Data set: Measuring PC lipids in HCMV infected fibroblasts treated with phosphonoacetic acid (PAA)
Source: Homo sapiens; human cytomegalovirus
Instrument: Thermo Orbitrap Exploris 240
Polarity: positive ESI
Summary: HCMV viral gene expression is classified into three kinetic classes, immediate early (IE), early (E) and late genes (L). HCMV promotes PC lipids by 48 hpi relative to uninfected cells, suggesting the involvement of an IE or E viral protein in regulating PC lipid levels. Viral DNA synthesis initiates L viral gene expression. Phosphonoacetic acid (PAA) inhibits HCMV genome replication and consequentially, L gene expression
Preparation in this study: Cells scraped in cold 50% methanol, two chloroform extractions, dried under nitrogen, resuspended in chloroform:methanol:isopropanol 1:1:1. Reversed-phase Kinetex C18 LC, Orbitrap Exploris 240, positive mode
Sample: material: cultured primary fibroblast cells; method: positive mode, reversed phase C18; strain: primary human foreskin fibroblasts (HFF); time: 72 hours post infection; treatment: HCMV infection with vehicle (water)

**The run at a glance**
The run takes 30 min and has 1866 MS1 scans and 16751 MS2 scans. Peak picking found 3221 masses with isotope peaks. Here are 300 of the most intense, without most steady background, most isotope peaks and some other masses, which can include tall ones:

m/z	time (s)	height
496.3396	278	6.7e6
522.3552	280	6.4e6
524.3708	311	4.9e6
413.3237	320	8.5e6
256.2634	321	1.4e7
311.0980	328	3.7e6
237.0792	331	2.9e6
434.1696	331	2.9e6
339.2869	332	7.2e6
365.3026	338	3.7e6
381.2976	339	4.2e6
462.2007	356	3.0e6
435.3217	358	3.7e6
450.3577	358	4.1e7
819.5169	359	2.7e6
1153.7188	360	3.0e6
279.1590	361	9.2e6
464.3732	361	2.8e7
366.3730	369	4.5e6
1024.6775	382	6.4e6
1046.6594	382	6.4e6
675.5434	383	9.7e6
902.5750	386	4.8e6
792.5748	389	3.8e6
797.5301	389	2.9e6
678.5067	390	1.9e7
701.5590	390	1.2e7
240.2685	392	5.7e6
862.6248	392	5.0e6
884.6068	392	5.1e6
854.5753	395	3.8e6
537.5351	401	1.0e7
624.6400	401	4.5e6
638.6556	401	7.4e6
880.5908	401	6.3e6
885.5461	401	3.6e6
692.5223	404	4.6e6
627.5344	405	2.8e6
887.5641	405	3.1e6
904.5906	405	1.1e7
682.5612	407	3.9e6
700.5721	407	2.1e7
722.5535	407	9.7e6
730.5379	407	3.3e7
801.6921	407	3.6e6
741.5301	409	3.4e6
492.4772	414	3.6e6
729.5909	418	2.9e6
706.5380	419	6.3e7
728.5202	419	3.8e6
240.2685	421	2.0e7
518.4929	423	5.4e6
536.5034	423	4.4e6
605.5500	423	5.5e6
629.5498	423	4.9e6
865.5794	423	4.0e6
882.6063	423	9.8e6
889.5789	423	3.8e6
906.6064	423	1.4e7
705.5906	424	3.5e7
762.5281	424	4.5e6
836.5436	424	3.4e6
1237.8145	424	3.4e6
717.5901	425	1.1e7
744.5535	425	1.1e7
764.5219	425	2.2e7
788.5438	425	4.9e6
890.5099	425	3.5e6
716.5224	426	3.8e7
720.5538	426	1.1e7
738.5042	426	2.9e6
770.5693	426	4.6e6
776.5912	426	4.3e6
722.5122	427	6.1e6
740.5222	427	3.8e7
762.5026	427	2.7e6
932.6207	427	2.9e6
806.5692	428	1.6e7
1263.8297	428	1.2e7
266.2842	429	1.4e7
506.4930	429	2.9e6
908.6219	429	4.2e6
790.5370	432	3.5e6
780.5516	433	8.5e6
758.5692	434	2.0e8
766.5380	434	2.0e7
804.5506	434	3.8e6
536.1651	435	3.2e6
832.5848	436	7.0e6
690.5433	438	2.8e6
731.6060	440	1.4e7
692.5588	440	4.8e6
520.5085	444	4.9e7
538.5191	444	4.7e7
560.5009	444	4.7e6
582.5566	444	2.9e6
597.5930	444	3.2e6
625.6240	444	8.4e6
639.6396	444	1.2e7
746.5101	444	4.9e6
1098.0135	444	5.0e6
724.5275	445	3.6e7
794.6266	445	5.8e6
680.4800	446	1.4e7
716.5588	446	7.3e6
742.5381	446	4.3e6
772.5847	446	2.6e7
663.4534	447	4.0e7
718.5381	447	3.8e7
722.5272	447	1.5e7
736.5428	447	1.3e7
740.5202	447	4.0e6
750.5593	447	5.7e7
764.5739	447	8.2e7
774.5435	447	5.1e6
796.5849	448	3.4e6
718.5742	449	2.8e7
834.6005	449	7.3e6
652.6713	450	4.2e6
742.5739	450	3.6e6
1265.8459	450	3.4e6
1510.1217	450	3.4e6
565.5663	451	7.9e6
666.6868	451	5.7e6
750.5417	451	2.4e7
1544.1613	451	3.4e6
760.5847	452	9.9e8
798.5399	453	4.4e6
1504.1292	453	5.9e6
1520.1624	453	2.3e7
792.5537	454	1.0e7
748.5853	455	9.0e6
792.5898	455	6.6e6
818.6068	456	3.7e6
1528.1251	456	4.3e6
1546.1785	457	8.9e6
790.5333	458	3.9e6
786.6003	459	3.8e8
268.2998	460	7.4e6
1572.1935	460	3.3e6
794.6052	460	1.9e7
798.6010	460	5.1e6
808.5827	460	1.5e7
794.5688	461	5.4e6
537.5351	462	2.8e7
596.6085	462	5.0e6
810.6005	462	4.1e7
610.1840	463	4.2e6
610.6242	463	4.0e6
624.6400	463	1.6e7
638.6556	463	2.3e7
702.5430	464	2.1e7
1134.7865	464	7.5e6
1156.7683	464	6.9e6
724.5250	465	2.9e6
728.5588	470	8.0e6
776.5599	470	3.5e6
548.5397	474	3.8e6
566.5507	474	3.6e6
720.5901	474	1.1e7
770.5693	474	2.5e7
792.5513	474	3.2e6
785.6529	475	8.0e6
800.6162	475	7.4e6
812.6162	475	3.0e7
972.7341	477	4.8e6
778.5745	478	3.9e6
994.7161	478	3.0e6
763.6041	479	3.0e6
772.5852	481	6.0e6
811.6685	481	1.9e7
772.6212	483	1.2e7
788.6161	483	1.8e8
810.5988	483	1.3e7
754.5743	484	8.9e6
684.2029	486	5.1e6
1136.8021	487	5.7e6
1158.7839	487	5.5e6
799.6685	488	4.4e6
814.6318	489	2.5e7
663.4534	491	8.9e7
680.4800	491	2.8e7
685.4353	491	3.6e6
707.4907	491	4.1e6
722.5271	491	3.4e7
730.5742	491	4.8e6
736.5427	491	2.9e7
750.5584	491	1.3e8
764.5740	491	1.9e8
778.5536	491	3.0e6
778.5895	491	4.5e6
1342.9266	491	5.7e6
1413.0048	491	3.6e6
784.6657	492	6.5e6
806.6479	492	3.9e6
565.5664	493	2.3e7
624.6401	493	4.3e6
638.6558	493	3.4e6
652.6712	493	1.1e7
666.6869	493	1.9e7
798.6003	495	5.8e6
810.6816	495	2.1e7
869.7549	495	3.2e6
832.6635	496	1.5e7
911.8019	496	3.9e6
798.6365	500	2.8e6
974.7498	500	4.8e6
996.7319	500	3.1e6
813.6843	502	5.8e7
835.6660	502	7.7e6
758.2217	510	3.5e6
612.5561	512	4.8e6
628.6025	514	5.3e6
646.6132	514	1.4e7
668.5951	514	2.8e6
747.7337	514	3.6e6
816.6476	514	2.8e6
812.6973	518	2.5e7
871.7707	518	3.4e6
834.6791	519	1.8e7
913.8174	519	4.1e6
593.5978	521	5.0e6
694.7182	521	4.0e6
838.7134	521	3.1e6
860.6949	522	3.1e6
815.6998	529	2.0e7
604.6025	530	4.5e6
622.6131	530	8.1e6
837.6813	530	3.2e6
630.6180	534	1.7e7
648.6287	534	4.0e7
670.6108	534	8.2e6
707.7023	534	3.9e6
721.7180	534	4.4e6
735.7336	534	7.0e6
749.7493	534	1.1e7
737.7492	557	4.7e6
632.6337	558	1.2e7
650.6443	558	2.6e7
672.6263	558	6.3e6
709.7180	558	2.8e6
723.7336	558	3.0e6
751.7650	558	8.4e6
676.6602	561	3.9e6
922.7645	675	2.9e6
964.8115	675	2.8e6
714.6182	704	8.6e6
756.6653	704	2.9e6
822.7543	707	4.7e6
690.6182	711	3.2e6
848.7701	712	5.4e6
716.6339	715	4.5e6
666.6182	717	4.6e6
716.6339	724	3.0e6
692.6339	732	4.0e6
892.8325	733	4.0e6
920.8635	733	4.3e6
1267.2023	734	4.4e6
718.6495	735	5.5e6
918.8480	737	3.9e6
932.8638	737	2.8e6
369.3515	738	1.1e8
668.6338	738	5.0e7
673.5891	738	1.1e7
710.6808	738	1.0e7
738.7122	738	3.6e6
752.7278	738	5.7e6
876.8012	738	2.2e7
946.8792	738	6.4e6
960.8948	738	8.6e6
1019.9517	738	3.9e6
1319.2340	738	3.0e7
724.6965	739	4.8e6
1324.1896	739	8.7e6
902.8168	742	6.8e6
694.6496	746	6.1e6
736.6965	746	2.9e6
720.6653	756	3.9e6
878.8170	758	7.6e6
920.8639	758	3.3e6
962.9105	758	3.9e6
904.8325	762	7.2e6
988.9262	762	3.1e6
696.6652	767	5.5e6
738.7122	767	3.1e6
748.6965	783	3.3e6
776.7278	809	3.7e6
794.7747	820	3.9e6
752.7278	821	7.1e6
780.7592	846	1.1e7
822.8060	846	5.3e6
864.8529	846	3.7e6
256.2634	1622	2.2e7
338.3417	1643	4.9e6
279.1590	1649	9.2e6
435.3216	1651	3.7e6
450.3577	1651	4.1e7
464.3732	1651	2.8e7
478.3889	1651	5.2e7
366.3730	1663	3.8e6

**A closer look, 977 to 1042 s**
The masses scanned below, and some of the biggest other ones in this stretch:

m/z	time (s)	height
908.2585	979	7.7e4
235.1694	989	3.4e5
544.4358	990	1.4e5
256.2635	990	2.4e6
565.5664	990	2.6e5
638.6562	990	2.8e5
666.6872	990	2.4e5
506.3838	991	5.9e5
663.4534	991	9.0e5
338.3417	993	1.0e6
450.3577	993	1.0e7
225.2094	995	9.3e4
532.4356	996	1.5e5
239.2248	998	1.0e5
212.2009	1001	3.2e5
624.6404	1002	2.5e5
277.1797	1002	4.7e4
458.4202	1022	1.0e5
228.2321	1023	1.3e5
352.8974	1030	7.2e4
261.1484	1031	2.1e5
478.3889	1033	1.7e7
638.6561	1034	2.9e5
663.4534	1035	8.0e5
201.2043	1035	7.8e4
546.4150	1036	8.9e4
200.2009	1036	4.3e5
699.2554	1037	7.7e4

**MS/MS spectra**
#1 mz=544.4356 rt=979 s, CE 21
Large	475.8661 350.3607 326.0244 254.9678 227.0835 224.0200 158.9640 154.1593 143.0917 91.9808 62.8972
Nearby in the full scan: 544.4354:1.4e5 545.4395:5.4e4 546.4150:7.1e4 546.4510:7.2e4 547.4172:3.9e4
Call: Ion formula probably C34H58NO4+.

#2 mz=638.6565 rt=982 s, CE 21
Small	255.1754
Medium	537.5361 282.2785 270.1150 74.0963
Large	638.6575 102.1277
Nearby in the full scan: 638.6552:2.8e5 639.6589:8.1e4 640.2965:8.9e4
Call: Formula candidates: C40H84N3O2+, score 0.21.

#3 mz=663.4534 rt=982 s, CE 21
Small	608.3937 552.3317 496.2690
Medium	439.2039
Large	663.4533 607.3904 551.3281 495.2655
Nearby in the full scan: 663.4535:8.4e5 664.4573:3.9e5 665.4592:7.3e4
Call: Likely Tris(2,4-di-tert-butylphenyl)phosphate, CC(C)(C)c1ccc(OP(=O)(Oc2ccc(C(C)(C)C)cc2C(C)(C)C)Oc2ccc(C(C)(C)C)cc2C(C)(C)C)c(C(C)(C)C)c1 (C42H63O4P, [M+H]+). Confidence 0.81. Likely class: Organic phosphoric acids and derivatives.
Peak assignments: 439.2039 C26H32O4P+; 495.2655 C30H40O4P+; 551.3281 C34H48O4P+; 607.3904 C38H56O4P+; 663.4533 C42H64O4P+ precursor
Candidates for C42H63O4P [M+H]+, with the chance of each: Tris(2,4-di-tert-butylphenyl)phosphate, CC(C)(C)c1ccc(OP(=O)(Oc2ccc(C(C)(C)C)cc2C(C)(C)C)Oc2ccc(C(C)(C)C)cc2C(C)(C)C)c(C(C)(C)C)c1 81%; something else 19%

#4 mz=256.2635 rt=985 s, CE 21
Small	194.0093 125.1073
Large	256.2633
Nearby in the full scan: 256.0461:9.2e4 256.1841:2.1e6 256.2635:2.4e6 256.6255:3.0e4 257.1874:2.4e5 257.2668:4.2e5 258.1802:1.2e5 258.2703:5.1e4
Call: Composition C16H34NO+; not identified further. Possibly formed in the source.

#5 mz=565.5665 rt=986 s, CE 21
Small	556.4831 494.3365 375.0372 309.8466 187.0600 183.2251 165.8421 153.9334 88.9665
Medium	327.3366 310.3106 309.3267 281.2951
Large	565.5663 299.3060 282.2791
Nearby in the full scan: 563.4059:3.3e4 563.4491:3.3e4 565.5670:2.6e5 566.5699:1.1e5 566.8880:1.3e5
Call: [M+H]+ of C36H72N2O2; probably N-[2-(hexadecanoylamino)ethyl]octadecanamide, CCCCCCCCCCCCCCCCCC(=O)NCCNC(=O)CCCCCCCCCCCCCCC or a near isomer. Confidence 0.71.
Peak assignments: 281.2951 C18H37N2+; 282.2791 C18H36NO+; 299.3060 C18H39N2O+; 309.3267 C20H41N2+; 310.3106 C20H40NO+; 327.3366 C20H43N2O+; 565.5663 C36H73N2O2+ precursor

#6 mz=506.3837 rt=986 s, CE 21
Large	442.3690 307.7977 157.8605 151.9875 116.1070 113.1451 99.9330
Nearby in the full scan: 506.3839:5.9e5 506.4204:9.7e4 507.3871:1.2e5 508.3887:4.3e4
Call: Ion formula probably C30H52NO5+. This scan alone may not settle the call. Much of the strong signal is not assigned to this ion.

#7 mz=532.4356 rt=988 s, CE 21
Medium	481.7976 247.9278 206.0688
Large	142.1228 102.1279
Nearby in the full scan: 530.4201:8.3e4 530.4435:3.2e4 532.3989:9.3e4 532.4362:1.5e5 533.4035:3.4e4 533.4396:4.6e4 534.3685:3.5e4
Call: Formula candidates: C33H58NO4+, score 0.69. If C33H58NO4+: fragment formulas: 142.1228 C8H16NO+, 102.1279 C6H16N+.

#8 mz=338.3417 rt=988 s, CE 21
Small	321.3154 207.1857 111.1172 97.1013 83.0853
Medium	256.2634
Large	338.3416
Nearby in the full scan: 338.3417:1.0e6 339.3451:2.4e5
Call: Likely formula C22H43NO ([M+H]+, ion C22H44NO+). Confidence 0.75.
Peak assignments: 83.0853 C6H11+; 97.1013 C7H13+; 111.1172 C8H15+; 256.2634 C16H34NO+; 321.3154 C22H41O+; 338.3416 C22H44NO+ precursor
Candidates for C22H43NO [M+H]+, with the chance of each: N-cyclohexylhexadecanamide, CCCCCCCCCCCCCCCC(=O)NC1CCCCC1 11%; something else 89%

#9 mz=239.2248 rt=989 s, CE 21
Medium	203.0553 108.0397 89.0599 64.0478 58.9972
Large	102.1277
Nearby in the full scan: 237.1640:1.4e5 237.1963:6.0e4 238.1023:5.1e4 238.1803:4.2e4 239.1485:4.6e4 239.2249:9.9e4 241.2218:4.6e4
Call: No annotation.

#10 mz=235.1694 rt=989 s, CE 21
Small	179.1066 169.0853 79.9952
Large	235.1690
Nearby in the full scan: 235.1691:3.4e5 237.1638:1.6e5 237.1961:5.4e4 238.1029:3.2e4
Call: Ion formula probably C15H23O2+.

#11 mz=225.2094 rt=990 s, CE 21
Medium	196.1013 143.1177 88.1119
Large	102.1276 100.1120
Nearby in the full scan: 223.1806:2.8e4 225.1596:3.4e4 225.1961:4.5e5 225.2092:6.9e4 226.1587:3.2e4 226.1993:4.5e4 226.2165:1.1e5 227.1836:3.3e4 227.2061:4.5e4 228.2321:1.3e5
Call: No annotation. The spectrum may be mixed.

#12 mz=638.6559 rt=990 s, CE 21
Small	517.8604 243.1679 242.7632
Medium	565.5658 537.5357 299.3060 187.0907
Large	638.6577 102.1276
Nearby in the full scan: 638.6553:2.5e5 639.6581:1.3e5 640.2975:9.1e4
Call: Formula candidates: C40H84N3O2+, score 0.52. If C40H84N3O2+: fragment formulas: 565.5658 C36H73N2O2+, 537.5357 C34H69N2O2+, 299.3060 C18H39N2O+, 102.1276 C6H16N+.

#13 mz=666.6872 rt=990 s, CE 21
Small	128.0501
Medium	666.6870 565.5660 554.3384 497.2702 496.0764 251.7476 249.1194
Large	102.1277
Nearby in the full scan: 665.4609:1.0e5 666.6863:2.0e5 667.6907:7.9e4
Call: Formula candidates: C42H88N3O2+, score 0.18.

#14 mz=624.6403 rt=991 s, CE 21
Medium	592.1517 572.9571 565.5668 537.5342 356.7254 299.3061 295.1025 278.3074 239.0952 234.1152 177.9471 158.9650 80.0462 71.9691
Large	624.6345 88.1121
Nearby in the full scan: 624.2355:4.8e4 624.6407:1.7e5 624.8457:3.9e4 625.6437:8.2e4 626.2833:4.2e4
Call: Losses from the precursor: C3H9N to 565.5668. Formula candidates: C39H82N3O2+, score 0.16.

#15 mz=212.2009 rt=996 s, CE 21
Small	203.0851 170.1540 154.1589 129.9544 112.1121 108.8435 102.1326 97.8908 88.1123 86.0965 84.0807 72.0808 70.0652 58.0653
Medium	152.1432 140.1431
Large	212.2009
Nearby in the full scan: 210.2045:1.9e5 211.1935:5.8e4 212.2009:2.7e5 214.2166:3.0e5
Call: Composition C13H26NO+; not identified further. Confidence 0.99.
Peak assignments: 58.0653 C3H8N+; 70.0652 C4H8N+; 72.0808 C4H10N+; 84.0807 C5H10N+; 86.0965 C5H12N+; 88.1123 C5H14N+; 112.1121 C7H14N+; 140.1431 C9H18N+; 152.1432 C10H18N+; 154.1589 C10H20N+; 170.1540 C10H20NO+; 212.2009 C13H26NO+ precursor

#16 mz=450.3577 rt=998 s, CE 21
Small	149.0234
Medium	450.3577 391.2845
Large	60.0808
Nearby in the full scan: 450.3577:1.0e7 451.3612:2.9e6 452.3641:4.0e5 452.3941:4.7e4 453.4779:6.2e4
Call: Composition C27H48NO4+; not identified further. Confidence 0.97.
Peak assignments: 60.0808 C3H10N+; 391.2845 C24H39O4+; 450.3577 C27H48NO4+ precursor

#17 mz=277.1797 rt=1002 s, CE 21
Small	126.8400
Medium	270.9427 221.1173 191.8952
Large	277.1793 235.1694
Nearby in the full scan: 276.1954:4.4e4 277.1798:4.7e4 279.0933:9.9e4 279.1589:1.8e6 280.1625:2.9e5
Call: Composition C17H25O3+; not identified further. Confidence 0.96.
Peak assignments: 221.1173 C13H17O3+; 235.1694 C15H23O2+; 277.1793 C17H25O3+ precursor

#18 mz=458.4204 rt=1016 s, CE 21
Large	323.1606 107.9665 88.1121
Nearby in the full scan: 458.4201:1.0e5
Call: Ion formula probably C27H56NO4+.

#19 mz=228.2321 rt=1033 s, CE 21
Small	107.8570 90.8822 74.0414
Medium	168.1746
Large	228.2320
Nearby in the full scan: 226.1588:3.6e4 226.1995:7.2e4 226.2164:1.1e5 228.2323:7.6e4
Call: Likely formula C14H29NO ([M+H]+, ion C14H30NO+). Confidence 0.71.
Peak assignments: 168.1746 C11H22N+; 228.2320 C14H30NO+ precursor

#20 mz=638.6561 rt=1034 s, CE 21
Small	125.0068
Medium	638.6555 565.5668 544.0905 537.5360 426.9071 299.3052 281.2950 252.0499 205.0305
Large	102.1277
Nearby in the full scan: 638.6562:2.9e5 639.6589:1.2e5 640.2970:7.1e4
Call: Formula candidates: C40H84N3O2+, score 0.52. If C40H84N3O2+: assigned ions: 565.5668 C36H73N2O2+, 537.5360 C34H69N2O2+, 299.3052 C18H39N2O+, 281.2950 C18H37N2+, 102.1277 C6H16N+.

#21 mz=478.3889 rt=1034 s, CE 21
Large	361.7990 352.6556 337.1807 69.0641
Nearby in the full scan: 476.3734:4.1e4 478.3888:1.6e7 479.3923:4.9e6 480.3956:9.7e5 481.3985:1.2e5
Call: Ion formula probably C29H52NO4+. Much of the strong signal is not assigned to this ion.

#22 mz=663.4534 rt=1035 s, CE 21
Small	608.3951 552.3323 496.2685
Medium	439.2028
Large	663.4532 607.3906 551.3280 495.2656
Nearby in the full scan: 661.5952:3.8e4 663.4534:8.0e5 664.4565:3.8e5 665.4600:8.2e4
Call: Likely Tris(2,4-di-tert-butylphenyl)phosphate, CC(C)(C)c1ccc(OP(=O)(Oc2ccc(C(C)(C)C)cc2C(C)(C)C)Oc2ccc(C(C)(C)C)cc2C(C)(C)C)c(C(C)(C)C)c1 (C42H63O4P, [M+H]+). Confidence 0.81.
Peak assignments: 439.2028 C26H32O4P+; 495.2656 C30H40O4P+; 551.3280 C34H48O4P+; 607.3906 C38H56O4P+; 663.4532 C42H64O4P+ precursor
Candidates for C42H63O4P [M+H]+, with the chance of each: Tris(2,4-di-tert-butylphenyl)phosphate, CC(C)(C)c1ccc(OP(=O)(Oc2ccc(C(C)(C)C)cc2C(C)(C)C)Oc2ccc(C(C)(C)C)cc2C(C)(C)C)c(C(C)(C)C)c1 81%; something else 19%

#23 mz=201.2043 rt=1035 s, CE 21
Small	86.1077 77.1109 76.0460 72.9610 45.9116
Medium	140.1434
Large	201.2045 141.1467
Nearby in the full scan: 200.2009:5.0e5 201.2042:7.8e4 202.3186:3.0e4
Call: Composition C12H26NO+; not identified further. What was isolated is the M+1 isotope of that ion.

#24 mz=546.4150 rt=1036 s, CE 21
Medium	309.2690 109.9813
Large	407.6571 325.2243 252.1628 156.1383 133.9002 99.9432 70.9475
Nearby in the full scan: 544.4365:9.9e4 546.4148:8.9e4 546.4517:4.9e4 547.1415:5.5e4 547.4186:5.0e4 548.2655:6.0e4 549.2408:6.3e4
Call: Ion formula probably C33H56NO5+. This scan alone may not settle the call.

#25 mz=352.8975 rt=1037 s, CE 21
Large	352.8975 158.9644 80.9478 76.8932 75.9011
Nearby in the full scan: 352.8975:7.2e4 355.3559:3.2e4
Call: Likely inorganic or metal-containing ion. Confidence 0.65.

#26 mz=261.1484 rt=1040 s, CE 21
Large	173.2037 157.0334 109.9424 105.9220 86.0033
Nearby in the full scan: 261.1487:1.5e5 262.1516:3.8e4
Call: Ion formula probably C16H21O3+. This scan alone may not settle the call.

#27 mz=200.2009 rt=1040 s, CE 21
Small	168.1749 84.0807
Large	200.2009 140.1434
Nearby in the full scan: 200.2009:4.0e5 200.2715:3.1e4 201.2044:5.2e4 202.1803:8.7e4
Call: Likely formula C12H25NO ([M+H]+, ion C12H26NO+). Confidence 0.76.
Peak assignments: 140.1434 C9H18N+; 200.2009 C12H26NO+ precursor

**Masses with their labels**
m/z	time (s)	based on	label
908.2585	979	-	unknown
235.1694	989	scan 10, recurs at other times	tentatively C15H23O2+ (perhaps background, or a peak's tail)
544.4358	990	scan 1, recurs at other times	tentatively C34H58NO4+ (perhaps background, or a peak's tail)
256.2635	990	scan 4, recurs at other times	probably C16H34NO+ (perhaps background, or a peak's tail)
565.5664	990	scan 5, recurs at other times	likely N-[2-(hexadecanoylamino)ethyl]octadecanamide or an isomer, C36H72N2O2 [M+H]+, usually a lab contaminant (perhaps background, or a peak's tail)
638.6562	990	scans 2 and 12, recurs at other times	unknown (perhaps background, or a peak's tail)
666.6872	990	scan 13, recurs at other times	unknown (perhaps background, or a peak's tail)
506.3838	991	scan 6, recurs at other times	tentatively C30H52NO5+ (the spectrum may be mixed) (perhaps background, or a peak's tail)
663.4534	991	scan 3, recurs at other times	likely Tris(2,4-di-tert-butylphenyl)phosphate, C42H63O4P [M+H]+, usually a lab contaminant (perhaps background, or a peak's tail)
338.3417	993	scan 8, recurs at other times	probably C22H43NO [M+H]+ (perhaps background, or a peak's tail)
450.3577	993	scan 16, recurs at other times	C27H48NO4+ (perhaps background, or a peak's tail)
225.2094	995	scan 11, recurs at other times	unknown (perhaps background, or a peak's tail)
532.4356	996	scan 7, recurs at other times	unknown (perhaps background, or a peak's tail)
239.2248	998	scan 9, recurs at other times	unknown (perhaps background, or a peak's tail)
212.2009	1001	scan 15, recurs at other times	C13H26NO+ (perhaps background, or a peak's tail)
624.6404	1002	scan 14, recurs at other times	unknown (perhaps background, or a peak's tail)
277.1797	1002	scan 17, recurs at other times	C17H25O3+ (perhaps background, or a peak's tail)
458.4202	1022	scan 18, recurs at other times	tentatively C27H56NO4+ (perhaps background, or a peak's tail)
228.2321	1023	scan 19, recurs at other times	probably C14H29NO [M+H]+ (perhaps background, or a peak's tail)
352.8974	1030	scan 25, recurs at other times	probably an inorganic or metal-containing ion (perhaps background, or a peak's tail)
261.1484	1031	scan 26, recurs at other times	tentatively C16H21O3+ (perhaps background, or a peak's tail)
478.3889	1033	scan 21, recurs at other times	tentatively C29H52NO4+ (the spectrum may be mixed) (perhaps background, or a peak's tail)
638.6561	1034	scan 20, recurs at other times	unknown (perhaps background, or a peak's tail)
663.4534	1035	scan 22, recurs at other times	likely Tris(2,4-di-tert-butylphenyl)phosphate, C42H63O4P [M+H]+, usually a lab contaminant (perhaps background, or a peak's tail)
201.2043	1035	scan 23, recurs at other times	perhaps an isotope peak of C12H26NO+ (perhaps background, or a peak's tail)
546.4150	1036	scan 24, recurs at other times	tentatively C33H56NO5+ (perhaps background, or a peak's tail)
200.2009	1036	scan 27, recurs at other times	probably C12H25NO [M+H]+ (perhaps background, or a peak's tail)
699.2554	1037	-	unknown